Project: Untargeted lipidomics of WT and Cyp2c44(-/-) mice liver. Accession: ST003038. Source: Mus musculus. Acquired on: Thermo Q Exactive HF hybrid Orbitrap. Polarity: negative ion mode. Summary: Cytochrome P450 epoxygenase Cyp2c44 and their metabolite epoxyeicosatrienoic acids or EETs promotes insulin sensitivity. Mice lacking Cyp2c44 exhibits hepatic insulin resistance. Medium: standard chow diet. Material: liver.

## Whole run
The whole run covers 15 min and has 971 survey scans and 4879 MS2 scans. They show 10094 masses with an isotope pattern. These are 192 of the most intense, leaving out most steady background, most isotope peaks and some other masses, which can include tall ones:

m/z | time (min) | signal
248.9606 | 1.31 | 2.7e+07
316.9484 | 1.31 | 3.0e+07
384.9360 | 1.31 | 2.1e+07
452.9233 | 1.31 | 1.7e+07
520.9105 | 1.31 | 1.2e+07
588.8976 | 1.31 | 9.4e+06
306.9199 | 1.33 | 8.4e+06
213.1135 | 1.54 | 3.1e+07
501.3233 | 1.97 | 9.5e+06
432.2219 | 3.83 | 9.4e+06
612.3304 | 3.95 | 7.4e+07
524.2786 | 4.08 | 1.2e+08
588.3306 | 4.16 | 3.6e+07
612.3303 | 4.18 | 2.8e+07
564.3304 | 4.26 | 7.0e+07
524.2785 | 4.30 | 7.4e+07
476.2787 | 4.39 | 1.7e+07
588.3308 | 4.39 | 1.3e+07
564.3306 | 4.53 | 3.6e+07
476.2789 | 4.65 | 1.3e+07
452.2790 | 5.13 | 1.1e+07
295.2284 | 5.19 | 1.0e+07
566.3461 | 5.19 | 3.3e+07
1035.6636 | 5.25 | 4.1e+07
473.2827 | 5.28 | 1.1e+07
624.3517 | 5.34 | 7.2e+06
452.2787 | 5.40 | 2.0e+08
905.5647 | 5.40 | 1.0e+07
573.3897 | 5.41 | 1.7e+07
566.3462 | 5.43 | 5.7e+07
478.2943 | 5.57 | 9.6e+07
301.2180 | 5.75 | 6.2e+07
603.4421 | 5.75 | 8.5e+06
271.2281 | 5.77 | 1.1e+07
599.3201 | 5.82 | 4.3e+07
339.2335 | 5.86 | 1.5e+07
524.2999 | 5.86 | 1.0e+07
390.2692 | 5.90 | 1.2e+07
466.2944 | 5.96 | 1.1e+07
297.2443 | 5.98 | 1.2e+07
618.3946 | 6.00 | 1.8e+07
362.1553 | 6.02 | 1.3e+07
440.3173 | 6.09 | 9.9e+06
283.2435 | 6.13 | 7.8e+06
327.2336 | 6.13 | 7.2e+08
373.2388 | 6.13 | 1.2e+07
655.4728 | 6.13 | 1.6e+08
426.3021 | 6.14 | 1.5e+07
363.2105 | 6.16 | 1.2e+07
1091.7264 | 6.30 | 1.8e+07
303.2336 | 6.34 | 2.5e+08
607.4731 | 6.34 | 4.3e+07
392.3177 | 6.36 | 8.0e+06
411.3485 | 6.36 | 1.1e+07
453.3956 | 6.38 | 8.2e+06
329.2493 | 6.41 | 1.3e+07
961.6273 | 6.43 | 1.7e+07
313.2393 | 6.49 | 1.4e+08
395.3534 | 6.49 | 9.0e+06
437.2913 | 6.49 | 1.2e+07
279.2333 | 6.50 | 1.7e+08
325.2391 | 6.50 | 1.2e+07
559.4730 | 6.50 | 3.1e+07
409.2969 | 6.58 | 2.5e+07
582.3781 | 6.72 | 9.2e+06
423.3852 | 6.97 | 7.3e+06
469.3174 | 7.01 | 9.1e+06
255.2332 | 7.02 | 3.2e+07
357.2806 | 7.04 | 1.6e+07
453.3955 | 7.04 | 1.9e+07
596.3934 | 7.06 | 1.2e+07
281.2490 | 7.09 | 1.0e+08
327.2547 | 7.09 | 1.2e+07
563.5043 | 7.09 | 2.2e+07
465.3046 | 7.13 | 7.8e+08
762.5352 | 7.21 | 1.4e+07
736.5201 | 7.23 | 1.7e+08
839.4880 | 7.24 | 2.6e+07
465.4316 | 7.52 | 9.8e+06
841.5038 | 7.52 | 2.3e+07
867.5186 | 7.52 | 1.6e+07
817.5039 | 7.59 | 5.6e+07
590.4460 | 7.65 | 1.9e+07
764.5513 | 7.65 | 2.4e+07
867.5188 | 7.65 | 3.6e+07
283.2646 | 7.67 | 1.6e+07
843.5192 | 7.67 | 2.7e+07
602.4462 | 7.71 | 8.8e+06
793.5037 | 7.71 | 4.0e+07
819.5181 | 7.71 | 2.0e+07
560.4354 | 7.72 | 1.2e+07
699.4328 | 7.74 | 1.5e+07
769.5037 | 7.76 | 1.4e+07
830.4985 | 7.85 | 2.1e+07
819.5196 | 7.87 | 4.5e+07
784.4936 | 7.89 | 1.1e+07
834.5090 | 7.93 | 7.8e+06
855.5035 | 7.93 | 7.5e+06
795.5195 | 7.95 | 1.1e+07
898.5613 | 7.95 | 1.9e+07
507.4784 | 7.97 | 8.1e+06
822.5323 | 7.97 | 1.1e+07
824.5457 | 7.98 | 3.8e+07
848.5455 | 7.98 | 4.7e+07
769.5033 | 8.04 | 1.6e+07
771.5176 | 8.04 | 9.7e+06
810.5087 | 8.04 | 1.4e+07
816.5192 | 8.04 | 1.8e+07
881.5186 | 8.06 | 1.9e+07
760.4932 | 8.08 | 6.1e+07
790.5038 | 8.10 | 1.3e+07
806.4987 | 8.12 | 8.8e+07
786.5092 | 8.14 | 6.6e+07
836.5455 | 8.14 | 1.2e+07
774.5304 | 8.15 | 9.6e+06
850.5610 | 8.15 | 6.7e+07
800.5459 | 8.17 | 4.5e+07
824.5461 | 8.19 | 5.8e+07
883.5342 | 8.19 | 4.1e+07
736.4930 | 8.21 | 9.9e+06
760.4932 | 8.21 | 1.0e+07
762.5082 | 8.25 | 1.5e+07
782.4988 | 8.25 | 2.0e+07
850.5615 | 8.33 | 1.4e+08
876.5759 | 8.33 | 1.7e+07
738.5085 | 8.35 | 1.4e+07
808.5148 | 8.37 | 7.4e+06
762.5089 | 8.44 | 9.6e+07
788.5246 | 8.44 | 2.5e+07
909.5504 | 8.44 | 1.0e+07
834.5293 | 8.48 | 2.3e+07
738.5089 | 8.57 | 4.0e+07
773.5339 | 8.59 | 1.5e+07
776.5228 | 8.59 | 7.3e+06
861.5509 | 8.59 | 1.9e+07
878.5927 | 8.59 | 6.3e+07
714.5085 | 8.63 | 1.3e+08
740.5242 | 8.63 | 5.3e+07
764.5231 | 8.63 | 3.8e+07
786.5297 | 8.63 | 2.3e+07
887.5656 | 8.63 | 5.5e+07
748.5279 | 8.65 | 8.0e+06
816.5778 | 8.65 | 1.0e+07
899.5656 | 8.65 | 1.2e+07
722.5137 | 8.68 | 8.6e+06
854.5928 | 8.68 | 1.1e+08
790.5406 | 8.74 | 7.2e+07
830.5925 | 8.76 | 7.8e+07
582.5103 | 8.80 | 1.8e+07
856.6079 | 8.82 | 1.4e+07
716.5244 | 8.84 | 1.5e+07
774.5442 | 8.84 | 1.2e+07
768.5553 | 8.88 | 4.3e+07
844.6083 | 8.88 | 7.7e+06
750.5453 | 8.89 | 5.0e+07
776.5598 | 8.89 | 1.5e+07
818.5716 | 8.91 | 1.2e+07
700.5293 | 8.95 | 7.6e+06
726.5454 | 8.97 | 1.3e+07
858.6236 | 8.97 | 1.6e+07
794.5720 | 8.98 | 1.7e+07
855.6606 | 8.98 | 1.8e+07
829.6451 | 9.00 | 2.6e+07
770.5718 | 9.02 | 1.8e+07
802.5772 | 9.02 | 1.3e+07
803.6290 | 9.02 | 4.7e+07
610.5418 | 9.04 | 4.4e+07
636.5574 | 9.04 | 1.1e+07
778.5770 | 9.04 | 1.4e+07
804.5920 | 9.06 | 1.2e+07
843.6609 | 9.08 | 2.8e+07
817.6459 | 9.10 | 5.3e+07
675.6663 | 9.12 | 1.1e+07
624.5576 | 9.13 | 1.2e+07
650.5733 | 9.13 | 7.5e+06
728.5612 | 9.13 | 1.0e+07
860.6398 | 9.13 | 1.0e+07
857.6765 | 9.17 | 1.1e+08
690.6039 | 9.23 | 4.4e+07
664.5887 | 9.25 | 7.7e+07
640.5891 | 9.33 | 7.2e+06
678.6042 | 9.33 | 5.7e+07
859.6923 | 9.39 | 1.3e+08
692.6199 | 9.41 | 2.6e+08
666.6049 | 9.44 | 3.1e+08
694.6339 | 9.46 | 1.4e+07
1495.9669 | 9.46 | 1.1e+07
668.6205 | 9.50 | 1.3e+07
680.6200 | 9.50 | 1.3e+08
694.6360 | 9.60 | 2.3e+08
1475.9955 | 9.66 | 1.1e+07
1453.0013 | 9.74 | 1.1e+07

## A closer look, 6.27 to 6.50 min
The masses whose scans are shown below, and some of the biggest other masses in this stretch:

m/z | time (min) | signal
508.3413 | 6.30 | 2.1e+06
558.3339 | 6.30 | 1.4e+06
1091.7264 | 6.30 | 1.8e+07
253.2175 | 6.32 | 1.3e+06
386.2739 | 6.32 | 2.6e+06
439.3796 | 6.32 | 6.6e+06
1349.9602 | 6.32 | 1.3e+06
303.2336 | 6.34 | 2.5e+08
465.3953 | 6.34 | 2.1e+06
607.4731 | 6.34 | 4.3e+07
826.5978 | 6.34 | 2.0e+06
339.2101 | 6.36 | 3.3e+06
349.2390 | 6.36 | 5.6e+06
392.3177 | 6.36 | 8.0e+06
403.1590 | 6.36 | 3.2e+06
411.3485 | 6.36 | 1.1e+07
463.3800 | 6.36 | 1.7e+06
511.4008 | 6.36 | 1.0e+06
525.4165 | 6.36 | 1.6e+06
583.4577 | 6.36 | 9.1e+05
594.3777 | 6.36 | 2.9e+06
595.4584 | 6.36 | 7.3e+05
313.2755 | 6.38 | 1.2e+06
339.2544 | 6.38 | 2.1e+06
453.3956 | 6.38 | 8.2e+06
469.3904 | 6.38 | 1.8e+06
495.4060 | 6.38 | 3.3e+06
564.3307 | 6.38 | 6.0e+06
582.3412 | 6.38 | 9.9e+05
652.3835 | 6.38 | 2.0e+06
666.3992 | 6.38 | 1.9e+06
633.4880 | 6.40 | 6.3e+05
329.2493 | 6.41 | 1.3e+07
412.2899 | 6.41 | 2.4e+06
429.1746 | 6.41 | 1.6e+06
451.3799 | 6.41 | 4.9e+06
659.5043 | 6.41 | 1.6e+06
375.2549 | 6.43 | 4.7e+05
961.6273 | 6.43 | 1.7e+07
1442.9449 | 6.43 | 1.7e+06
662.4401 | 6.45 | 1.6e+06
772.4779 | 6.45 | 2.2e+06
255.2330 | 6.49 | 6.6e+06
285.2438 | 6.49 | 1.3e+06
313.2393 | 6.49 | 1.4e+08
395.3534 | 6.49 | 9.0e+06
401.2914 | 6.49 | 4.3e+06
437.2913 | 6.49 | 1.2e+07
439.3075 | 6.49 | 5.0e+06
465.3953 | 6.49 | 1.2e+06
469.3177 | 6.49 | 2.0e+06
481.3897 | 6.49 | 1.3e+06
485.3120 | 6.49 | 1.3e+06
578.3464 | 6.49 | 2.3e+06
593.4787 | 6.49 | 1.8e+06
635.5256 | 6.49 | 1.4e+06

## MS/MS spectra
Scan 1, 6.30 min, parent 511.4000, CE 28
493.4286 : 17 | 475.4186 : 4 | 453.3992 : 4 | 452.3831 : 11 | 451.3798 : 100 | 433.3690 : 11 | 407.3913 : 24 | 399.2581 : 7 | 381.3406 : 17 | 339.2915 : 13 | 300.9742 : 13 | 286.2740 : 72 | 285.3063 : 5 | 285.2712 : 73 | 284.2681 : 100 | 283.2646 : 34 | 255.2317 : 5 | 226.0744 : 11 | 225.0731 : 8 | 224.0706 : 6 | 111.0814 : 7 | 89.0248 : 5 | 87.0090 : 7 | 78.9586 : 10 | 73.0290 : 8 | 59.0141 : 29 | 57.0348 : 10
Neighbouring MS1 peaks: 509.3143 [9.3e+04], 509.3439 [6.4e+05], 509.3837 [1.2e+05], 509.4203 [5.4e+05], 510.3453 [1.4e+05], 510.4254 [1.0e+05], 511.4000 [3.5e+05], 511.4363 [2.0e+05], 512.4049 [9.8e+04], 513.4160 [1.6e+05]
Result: Tentative composition C30H55O6-. This scan alone may not settle the call.

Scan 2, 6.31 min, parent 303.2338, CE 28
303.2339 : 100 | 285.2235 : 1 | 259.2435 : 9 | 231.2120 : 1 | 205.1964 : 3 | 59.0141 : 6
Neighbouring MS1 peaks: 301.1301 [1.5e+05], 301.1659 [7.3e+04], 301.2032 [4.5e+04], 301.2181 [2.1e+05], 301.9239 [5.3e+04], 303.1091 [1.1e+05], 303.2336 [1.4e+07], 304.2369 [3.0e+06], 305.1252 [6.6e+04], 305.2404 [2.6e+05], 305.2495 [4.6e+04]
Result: C20H32O2, seen as [M-H]-: FA 20:4. Class: fatty acid.
Peaks:
- 303.2339 precursor
- 285.2235 C20H29O- (loss of H2O)
- 259.2435 C19H31- (loss of CO2)
- 231.2120 C17H27- (loss of C3H4O2)
- 205.1964 C15H25- (loss of C5H6O2)
- 59.0141 C2H3O2-

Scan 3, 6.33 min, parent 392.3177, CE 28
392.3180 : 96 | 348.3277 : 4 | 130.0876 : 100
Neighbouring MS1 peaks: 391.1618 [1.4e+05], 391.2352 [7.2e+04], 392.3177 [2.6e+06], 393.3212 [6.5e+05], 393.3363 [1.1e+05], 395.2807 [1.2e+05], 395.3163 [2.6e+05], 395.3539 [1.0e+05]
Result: Likely the lipid FA 18:2 amide of leucine (C24H43NO3, [M-H]-).
Peaks:
- 392.3180 precursor
- 348.3277 C23H42NO- (loss of CO2)
- 130.0876 C6H12NO2-

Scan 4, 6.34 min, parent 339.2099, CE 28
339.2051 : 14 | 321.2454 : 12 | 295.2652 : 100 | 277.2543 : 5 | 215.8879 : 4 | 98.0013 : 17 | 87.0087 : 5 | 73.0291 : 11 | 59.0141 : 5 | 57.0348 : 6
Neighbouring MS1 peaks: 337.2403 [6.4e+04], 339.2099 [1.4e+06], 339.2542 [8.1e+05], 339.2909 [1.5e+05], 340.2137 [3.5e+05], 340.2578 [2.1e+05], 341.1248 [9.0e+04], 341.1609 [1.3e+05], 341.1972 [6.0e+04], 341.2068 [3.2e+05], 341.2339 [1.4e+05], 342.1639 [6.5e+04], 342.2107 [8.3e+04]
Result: Appears at about the same time as scan 2, and the two masses fit one molecule, C20H32O2, as [M-H]- there and [M+Cl]- here. So this ion is probably C20H32ClO2-.

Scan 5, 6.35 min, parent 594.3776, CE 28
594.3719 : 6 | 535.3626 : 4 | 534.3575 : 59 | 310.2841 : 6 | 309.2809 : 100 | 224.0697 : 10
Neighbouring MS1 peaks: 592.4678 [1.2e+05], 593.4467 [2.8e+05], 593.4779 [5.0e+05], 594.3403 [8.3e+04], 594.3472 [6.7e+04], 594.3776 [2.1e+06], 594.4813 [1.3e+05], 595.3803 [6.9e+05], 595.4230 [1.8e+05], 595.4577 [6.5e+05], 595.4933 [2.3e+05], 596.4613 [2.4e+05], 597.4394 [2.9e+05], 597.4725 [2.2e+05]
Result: LPC 20:1, C28H56NO7P, [M+HCOO]-; lysophosphatidylcholine by its class-specific fragments.
Peaks:
- 594.3719 precursor
- 534.3575 C27H53NO7P- (loss of C2H4O2)
- 309.2809 C20H37O2-
- 224.0697 C7H15NO5P-

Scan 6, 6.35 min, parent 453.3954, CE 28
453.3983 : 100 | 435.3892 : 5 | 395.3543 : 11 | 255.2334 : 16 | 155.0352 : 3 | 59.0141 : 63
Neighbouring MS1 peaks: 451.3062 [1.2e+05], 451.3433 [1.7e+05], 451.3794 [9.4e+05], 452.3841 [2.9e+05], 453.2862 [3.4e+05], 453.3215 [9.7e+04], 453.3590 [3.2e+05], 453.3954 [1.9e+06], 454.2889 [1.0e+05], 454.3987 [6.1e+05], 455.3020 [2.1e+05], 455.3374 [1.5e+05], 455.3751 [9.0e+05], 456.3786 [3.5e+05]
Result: Ion C28H53O4-, likely [M-H]- of C28H54O4; structure open.
Peaks:
- 453.3983 precursor
- 395.3543 C25H47O3- (loss of C3H6O)
- 255.2334 C16H31O2-
- 59.0141 C2H3O2-

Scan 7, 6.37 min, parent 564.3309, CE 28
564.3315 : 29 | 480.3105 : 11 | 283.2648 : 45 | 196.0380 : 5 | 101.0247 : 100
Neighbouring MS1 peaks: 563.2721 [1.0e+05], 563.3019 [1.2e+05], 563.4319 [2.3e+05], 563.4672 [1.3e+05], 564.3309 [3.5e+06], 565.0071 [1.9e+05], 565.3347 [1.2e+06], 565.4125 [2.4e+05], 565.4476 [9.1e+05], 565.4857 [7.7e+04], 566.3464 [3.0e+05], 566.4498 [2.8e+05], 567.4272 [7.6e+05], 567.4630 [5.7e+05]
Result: Ion formula C27H51NO9P-; adduct and structure open. Likely class: Glycerophospholipids.
Peaks:
- 564.3315 precursor
- 480.3105 C23H47NO7P- (loss of C4H4O2)
- 283.2648 C18H35O2-
- 196.0380 C5H11NO5P-
- 101.0247 C4H5O3-

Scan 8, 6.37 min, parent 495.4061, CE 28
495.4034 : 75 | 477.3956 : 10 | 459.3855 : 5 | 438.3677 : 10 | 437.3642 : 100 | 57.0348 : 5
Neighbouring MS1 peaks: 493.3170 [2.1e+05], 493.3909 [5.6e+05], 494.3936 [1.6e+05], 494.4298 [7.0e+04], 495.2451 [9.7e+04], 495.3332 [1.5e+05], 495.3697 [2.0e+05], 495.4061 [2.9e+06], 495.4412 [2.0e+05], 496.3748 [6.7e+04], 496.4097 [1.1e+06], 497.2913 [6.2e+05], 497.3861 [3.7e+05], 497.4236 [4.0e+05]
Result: Ion formula C30H55O5-; adduct and structure open.
Peaks:
- 495.4034 precursor
- 477.3956 C30H53O4- (loss of H2O)
- 459.3855 C30H51O3- (loss of 2 H2O)
- 437.3642 C27H49O4- (loss of C3H6O)
- 57.0348 C3H5O-

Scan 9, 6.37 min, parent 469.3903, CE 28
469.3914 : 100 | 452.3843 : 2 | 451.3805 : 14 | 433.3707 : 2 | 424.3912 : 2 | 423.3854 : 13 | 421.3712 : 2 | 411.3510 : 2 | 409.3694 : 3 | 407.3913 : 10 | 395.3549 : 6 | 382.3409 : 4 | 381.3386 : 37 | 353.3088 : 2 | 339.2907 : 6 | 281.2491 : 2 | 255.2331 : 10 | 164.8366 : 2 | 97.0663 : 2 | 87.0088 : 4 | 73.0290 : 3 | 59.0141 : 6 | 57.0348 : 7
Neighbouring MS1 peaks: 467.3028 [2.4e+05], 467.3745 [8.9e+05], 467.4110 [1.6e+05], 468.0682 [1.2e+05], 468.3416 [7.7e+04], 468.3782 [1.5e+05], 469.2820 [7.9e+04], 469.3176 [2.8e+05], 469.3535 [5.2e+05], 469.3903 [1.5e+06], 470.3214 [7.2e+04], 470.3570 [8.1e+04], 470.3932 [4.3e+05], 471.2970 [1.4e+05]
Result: Ion formula C28H53O5-; adduct and structure open.
Peaks:
- 469.3914 precursor
- 451.3805 C28H51O4- (loss of H2O)
- 433.3707 C28H49O3- (loss of 2 H2O)
- 423.3854 C27H51O3- (loss of CH2O2)
- 409.3694 C26H49O3- (loss of C2H4O2)
- 407.3913 C27H51O2- (loss of CH2O3)
- 395.3549 C25H47O3- (loss of C3H6O2)
- 381.3386 C24H45O3- (loss of C4H8O2)
- 339.2907 C21H39O3-
- 281.2491 C18H33O2-
- 255.2331 C16H31O2-
- 97.0663 C6H9O-
- 87.0088 C3H3O3-
- 73.0290 C3H5O2-
- 59.0141 C2H3O2-
- 57.0348 C3H5O-

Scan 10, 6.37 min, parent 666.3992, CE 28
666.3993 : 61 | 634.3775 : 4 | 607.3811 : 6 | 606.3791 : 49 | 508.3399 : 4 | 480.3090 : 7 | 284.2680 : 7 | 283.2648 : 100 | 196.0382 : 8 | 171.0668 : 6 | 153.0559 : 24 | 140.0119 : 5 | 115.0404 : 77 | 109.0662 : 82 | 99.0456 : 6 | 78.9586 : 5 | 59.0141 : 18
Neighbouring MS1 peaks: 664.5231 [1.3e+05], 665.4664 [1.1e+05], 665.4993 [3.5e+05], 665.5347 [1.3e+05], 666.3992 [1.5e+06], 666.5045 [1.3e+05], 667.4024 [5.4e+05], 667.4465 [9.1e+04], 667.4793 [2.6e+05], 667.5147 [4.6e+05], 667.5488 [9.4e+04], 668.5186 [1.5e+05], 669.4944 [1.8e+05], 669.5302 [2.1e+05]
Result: Tentatively the lipid PC 23:1;O (C31H60NO9P, [M+HCOO]-).
Peaks:
- 666.3993 precursor
- 606.3791 C30H57NO9P- (loss of C2H4O2)
- 508.3399 C25H51NO7P-
- 480.3090 C23H47NO7P-
- 283.2648 C18H35O2-
- 196.0382 C5H11NO5P-
- 171.0668 C8H11O4-
- 153.0559 C8H9O3-
- 140.0119 C2H7NO4P-
- 115.0404 C5H7O3-
- 109.0662 C7H9O-
- 99.0456 C5H7O2-
- 78.9586 O3P-
- 59.0141 C2H3O2-

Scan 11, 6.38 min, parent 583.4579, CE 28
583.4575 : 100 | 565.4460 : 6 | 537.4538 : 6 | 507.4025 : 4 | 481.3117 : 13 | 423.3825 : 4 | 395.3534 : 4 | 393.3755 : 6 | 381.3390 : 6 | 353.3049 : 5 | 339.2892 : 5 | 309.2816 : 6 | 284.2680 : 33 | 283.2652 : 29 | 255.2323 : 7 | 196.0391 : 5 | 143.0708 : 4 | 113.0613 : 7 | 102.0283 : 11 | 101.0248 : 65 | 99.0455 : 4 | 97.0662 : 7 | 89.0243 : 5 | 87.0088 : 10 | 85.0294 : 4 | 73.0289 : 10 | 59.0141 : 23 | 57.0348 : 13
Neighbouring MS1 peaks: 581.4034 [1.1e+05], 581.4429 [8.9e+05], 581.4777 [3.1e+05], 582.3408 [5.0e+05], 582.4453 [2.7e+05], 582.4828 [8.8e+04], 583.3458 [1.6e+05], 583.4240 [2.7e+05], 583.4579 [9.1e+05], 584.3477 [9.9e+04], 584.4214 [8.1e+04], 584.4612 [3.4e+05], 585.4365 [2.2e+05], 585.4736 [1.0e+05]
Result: Low-mass fragments fit 113.0613 C6H9O2-, 101.0248 C4H5O3-, 99.0455 C5H7O2-, 97.0662 C6H9O-, 89.0243 C3H5O3-, 87.0088 C3H3O3-, 85.0294 C4H5O2-, 59.0141 C2H3O2-, 57.0348 C3H5O-.

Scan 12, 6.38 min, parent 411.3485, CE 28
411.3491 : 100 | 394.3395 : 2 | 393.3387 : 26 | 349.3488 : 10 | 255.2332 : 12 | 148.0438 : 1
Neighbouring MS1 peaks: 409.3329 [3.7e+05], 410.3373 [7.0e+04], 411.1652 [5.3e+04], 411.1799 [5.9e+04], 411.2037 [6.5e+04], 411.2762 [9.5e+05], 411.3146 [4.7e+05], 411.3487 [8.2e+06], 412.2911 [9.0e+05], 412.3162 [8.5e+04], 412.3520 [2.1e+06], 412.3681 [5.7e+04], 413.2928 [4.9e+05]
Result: Ion formula C25H47O4-; adduct and structure open.
Peaks:
- 411.3491 precursor
- 393.3387 C25H45O3- (loss of H2O)
- 349.3488 C24H45O- (loss of CH2O3)
- 255.2332 C16H31O2-

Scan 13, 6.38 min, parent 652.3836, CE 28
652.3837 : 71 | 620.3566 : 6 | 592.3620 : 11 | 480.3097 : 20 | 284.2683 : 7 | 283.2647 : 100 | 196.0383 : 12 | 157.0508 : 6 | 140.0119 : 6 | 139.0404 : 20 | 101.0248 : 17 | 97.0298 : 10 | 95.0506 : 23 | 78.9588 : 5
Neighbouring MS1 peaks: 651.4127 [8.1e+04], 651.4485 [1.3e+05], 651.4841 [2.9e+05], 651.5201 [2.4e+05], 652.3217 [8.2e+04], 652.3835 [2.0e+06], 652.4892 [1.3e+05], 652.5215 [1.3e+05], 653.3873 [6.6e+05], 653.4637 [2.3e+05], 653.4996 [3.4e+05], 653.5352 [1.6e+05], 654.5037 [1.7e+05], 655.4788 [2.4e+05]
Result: Tentatively the lipid PC 22:1;O (C30H58NO9P, [M+HCOO]-). This scan alone may not settle the call.
Peaks:
- 652.3837 precursor
- 620.3566 C30H55NO10P- (loss of CH4O)
- 592.3620 C29H55NO9P- (loss of C2H4O2)
- 480.3097 C23H47NO7P-
- 283.2647 C18H35O2-
- 196.0383 C5H11NO5P-
- 157.0508 C7H9O4-
- 140.0119 C2H7NO4P-
- 139.0404 C7H7O3-
- 101.0248 C4H5O3-
- 97.0298 C5H5O2-
- 95.0506 C6H7O-
- 78.9588 O3P-

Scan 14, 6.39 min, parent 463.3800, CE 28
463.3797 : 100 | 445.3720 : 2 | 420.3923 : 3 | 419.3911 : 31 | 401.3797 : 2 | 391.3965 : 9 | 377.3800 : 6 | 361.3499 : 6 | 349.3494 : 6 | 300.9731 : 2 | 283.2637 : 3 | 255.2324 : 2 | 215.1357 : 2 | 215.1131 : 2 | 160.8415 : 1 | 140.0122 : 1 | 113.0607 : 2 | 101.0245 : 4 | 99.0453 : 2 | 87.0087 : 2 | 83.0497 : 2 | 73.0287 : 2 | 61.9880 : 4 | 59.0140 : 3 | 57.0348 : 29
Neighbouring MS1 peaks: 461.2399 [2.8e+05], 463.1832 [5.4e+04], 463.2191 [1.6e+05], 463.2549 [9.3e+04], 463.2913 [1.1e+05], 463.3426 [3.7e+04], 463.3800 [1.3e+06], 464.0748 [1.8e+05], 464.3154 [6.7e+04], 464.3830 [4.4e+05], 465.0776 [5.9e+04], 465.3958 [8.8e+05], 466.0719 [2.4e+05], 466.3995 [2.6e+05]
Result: Ion formula C29H51O4-; adduct and structure open.
Peaks:
- 463.3797 precursor
- 419.3911 C28H51O2- (loss of CO2)
- 401.3797 C28H49O- (loss of CH2O3)
- 391.3965 C27H51O- (loss of C2O3)
- 377.3800 C26H49O- (loss of C3H2O3)
- 349.3494 C24H45O-
- 283.2637 C18H35O2-
- 255.2324 C16H31O2-
- 113.0607 C6H9O2-
- 101.0245 C4H5O3-
- 99.0453 C5H7O2-
- 87.0087 C3H3O3-
- 83.0497 C5H7O-
- 73.0287 C3H5O2-
- 59.0140 C2H3O2-
- 57.0348 C3H5O-

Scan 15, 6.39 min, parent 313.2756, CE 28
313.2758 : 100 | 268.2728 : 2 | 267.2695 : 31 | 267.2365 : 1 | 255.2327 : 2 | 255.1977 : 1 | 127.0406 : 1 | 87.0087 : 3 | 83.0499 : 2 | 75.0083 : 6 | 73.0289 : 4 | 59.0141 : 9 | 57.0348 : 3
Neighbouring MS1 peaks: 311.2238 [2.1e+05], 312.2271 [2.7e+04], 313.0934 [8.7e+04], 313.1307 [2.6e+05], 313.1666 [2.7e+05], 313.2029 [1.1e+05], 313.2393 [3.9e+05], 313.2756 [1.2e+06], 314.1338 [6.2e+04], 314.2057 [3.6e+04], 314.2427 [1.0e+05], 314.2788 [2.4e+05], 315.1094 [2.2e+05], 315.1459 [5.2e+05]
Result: Ion formula C19H37O3-; adduct and structure open.
Peaks:
- 313.2758 precursor
- 267.2695 C18H35O- (loss of CH2O2)
- 255.2327 C16H31O2- (loss of C3H6O)
- 255.1977 C15H27O3- (loss of C4H10)
- 87.0087 C3H3O3-
- 83.0499 C5H7O-
- 75.0083 C2H3O3-
- 73.0289 C3H5O2-
- 59.0141 C2H3O2-
- 57.0348 C3H5O-

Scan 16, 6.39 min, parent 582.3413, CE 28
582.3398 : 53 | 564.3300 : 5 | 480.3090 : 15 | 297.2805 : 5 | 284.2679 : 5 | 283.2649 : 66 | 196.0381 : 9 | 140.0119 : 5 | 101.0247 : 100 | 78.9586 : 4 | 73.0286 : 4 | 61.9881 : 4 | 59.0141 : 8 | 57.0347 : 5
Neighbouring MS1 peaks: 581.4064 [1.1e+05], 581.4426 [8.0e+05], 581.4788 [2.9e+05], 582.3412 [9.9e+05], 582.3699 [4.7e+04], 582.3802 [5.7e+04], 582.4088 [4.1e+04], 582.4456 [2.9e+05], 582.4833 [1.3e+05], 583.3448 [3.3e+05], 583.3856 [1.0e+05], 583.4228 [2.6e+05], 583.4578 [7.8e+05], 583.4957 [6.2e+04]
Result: Tentative formulas, best first: C27H53NO10P-, score 0.89; C29H48N3O9-, score 0.09. Under C27H53NO10P-: fragment formulas: 564.3300 C27H51NO9P-, 480.3090 C23H47NO7P-, 297.2805 C19H37O2-, 283.2649 C18H35O2-, 196.0381 C5H11NO5P-, 140.0119 C2H7NO4P-, 101.0247 C4H5O3-, 78.9586 O3P-, 73.0286 C3H5O2-, 59.0141 C2H3O2-, 57.0347 C3H5O-.

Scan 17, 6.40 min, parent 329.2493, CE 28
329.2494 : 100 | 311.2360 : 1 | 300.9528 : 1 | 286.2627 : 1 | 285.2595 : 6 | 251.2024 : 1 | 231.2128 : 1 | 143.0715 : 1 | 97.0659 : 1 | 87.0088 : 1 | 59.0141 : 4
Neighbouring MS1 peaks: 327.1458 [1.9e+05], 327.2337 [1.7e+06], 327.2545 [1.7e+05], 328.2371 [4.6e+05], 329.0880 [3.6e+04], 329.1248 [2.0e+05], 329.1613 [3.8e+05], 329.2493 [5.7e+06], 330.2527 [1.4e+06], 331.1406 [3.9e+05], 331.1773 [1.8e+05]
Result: Ion formula C22H33O2-; adduct and structure open. Likely class: Fatty Acyls.
Peaks:
- 329.2494 precursor
- 285.2595 C21H33- (loss of CO2)
- 251.2024 C16H27O2- (loss of C6H6)
- 231.2128 C17H27- (loss of C5H6O2)
- 97.0659 C6H9O-
- 59.0141 C2H3O2-

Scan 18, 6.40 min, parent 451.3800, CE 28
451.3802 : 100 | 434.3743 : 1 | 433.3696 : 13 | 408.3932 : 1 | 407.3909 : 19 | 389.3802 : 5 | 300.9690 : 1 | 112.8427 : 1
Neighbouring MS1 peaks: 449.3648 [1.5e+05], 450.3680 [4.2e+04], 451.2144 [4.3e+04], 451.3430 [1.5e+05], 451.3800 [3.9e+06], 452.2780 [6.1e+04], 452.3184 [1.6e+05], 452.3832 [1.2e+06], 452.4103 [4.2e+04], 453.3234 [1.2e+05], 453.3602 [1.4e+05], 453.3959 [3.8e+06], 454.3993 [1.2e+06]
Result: Ion formula C28H51O4-; adduct and structure open. Likely class: Fatty Acyls.
Peaks:
- 451.3802 precursor
- 433.3696 C28H49O3- (loss of H2O)
- 407.3909 C27H51O2- (loss of CO2)
- 389.3802 C27H49O- (loss of CH2O3)

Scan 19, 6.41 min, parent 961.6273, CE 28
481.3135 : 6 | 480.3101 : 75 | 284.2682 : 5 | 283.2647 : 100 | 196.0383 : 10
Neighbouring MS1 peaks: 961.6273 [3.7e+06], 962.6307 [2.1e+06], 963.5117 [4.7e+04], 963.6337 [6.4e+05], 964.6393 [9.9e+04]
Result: Ion formula C46H95N2O14P2-; adduct and structure open. Likely class: Glycerophospholipids.
Peaks:
- 480.3101 C23H47NO7P-
- 283.2647 C18H35O2-
- 196.0383 C5H11NO5P-

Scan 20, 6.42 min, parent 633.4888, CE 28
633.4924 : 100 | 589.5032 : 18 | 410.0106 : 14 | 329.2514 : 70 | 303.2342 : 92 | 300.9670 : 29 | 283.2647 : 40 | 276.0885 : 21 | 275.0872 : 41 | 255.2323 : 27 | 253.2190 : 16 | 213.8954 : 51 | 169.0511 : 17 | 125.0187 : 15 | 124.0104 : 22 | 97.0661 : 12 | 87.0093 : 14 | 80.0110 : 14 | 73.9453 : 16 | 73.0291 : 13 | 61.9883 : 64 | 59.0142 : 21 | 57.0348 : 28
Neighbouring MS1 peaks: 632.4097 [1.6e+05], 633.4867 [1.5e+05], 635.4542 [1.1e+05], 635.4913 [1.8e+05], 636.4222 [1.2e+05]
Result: Low-mass fragments fit 169.0511 C8H9O4-, 97.0661 C6H9O-, 87.0093 C3H3O3-, 73.0291 C3H5O2-, 59.0142 C2H3O2-, 57.0348 C3H5O-.

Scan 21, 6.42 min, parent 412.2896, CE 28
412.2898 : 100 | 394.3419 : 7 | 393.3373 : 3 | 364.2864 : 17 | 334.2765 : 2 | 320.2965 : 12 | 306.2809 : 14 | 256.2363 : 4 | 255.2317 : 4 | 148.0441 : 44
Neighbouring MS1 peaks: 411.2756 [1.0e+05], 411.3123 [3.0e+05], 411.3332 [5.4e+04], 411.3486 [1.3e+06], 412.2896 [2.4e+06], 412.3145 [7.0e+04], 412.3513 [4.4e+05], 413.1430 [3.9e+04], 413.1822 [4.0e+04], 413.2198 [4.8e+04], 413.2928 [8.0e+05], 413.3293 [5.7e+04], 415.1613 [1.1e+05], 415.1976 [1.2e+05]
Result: Tentatively the lipid FA 18:1 amide of methionine (C23H43NO3S, [M-H]-).
Peaks:
- 412.2898 precursor
- 364.2864 C22H38NO3- (loss of CH4S)
- 334.2765 C21H36NO2- (loss of C2H6OS)
- 320.2965 C21H38NO- (loss of C2H4O2S)
- 306.2809 C20H36NO-
- 148.0441 C5H10NO2S-

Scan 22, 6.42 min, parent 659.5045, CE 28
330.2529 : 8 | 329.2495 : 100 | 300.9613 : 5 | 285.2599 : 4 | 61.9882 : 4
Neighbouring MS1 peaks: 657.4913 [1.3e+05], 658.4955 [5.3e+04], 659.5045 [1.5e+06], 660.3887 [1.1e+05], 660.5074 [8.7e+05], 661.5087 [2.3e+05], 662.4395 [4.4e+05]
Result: Tentative composition C44H67O4-.
Peaks:
- 329.2495 C22H33O2-
- 285.2599 C21H33-

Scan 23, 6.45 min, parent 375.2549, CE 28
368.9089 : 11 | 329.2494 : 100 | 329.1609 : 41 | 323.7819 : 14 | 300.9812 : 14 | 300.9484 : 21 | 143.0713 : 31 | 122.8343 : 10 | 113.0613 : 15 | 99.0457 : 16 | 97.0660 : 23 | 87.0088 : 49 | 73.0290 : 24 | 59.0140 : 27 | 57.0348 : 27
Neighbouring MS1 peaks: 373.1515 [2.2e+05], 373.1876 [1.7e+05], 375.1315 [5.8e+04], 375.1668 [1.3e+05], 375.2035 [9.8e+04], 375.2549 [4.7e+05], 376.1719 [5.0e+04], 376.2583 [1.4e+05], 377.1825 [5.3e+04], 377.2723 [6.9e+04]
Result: Ion formula C23H35O4-; adduct and structure open. Likely class: Fatty Acyls.
Peaks:
- 329.2494 C22H33O2- (loss of CH2O2)
- 143.0713 C7H11O3-
- 113.0613 C6H9O2-
- 99.0457 C5H7O2-
- 97.0660 C6H9O-
- 87.0088 C3H3O3-
- 73.0290 C3H5O2-
- 59.0140 C2H3O2-
- 57.0348 C3H5O-

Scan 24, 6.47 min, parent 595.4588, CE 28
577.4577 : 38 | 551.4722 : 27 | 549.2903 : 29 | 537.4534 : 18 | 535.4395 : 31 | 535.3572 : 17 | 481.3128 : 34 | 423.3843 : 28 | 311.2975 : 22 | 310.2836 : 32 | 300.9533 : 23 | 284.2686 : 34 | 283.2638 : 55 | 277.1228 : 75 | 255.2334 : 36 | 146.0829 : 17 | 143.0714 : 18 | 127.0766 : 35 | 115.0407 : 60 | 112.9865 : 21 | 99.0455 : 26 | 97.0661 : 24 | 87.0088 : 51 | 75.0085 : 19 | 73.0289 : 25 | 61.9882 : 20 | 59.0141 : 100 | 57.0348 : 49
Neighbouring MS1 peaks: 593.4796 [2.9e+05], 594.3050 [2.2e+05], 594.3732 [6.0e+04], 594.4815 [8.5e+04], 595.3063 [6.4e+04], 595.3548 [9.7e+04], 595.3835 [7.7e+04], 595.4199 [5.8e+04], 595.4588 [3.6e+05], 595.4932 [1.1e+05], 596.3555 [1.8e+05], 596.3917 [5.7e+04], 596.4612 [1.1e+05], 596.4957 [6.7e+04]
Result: Tentative composition C35H63O7-. The spectrum may be mixed.
Peaks:
- 537.4534 C33H61O5- (loss of C2H2O2)
- 535.4395 C33H59O5- (loss of C2H4O2)
- 423.3843 C27H51O3-
- 283.2638 C18H35O2-
- 255.2334 C16H31O2-
- 143.0714 C7H11O3-
- 127.0766 C7H11O2-
- 115.0407 C5H7O3-
- 99.0455 C5H7O2-
- 97.0661 C6H9O-
- 87.0088 C3H3O3-
- 75.0085 C2H3O3-
- 73.0289 C3H5O2-
- 59.0141 C2H3O2-
- 57.0348 C3H5O-

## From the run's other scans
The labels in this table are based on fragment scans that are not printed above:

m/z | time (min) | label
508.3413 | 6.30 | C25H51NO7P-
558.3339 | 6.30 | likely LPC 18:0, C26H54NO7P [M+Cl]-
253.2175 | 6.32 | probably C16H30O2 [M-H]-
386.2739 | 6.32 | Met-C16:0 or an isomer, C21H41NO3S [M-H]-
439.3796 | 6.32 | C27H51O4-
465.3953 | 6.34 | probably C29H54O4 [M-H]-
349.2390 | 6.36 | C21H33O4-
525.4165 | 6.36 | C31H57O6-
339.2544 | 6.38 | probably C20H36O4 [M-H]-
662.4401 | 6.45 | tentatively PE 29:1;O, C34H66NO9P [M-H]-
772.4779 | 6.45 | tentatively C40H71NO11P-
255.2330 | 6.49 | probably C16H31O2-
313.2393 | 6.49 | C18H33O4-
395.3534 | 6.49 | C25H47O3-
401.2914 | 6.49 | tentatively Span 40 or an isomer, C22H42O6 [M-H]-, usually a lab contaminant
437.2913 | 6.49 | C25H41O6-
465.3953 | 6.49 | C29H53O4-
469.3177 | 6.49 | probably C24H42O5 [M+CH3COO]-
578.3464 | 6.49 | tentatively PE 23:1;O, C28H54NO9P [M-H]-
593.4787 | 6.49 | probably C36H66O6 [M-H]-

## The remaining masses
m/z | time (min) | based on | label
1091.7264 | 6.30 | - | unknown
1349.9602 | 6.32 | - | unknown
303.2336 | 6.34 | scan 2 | putatively FA 20:4, C20H32O2 [M-H]-
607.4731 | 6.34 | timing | probably [2M-H]- of the molecule that gives 303.2336 (putatively FA 20:4)
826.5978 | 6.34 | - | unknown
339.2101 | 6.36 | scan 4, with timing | probably [M+Cl]- of the molecule that gives 303.2336 (putatively FA 20:4)
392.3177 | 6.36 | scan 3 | likely FA 18:2 amide of leucine, C24H43NO3 [M-H]-
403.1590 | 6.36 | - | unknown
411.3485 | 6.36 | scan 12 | C25H47O4-
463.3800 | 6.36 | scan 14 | C29H51O4-
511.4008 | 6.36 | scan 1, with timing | probably [M+HCOO]- of the molecule that gives 465.3953 (C29H54O4)
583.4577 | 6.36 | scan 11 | unknown
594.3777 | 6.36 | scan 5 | LPC 20:1, C28H56NO7P [M+HCOO]-
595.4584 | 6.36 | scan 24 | tentatively C35H63O7- (the spectrum may be mixed)
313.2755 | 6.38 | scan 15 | C19H37O3-
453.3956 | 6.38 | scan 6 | probably C28H54O4 [M-H]-
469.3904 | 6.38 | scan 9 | C28H53O5-
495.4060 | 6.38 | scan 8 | C30H55O5-
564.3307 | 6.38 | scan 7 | C27H51NO9P-
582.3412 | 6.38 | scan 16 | unknown
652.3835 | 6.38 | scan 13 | tentatively PC 22:1;O, C30H58NO9P [M+HCOO]-
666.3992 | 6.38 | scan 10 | tentatively PC 23:1;O, C31H60NO9P [M+HCOO]-
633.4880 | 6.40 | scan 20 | unknown
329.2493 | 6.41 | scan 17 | C22H33O2-
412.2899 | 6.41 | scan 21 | tentatively FA 18:1 amide of methionine, C23H43NO3S [M-H]-
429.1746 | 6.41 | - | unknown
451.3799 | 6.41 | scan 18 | C28H51O4-
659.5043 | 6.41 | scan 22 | tentatively C44H67O4-
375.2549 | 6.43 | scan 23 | C23H35O4-
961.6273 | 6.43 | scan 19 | C46H95N2O14P2-
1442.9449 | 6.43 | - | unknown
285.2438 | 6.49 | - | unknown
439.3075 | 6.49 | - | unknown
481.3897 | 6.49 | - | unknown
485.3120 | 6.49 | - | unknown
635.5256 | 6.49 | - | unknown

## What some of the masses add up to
- At 6.34 min, 3 masses probably come from one molecule, putatively FA 20:4 (C20H32O2): 303.2336 [M-H]-, 339.2101 [M+Cl]- and 607.4731 [2M-H]-.
- At 6.34 min, 2 masses probably come from one molecule, C29H54O4: 465.3953 [M-H]- and 511.4008 [M+HCOO]-.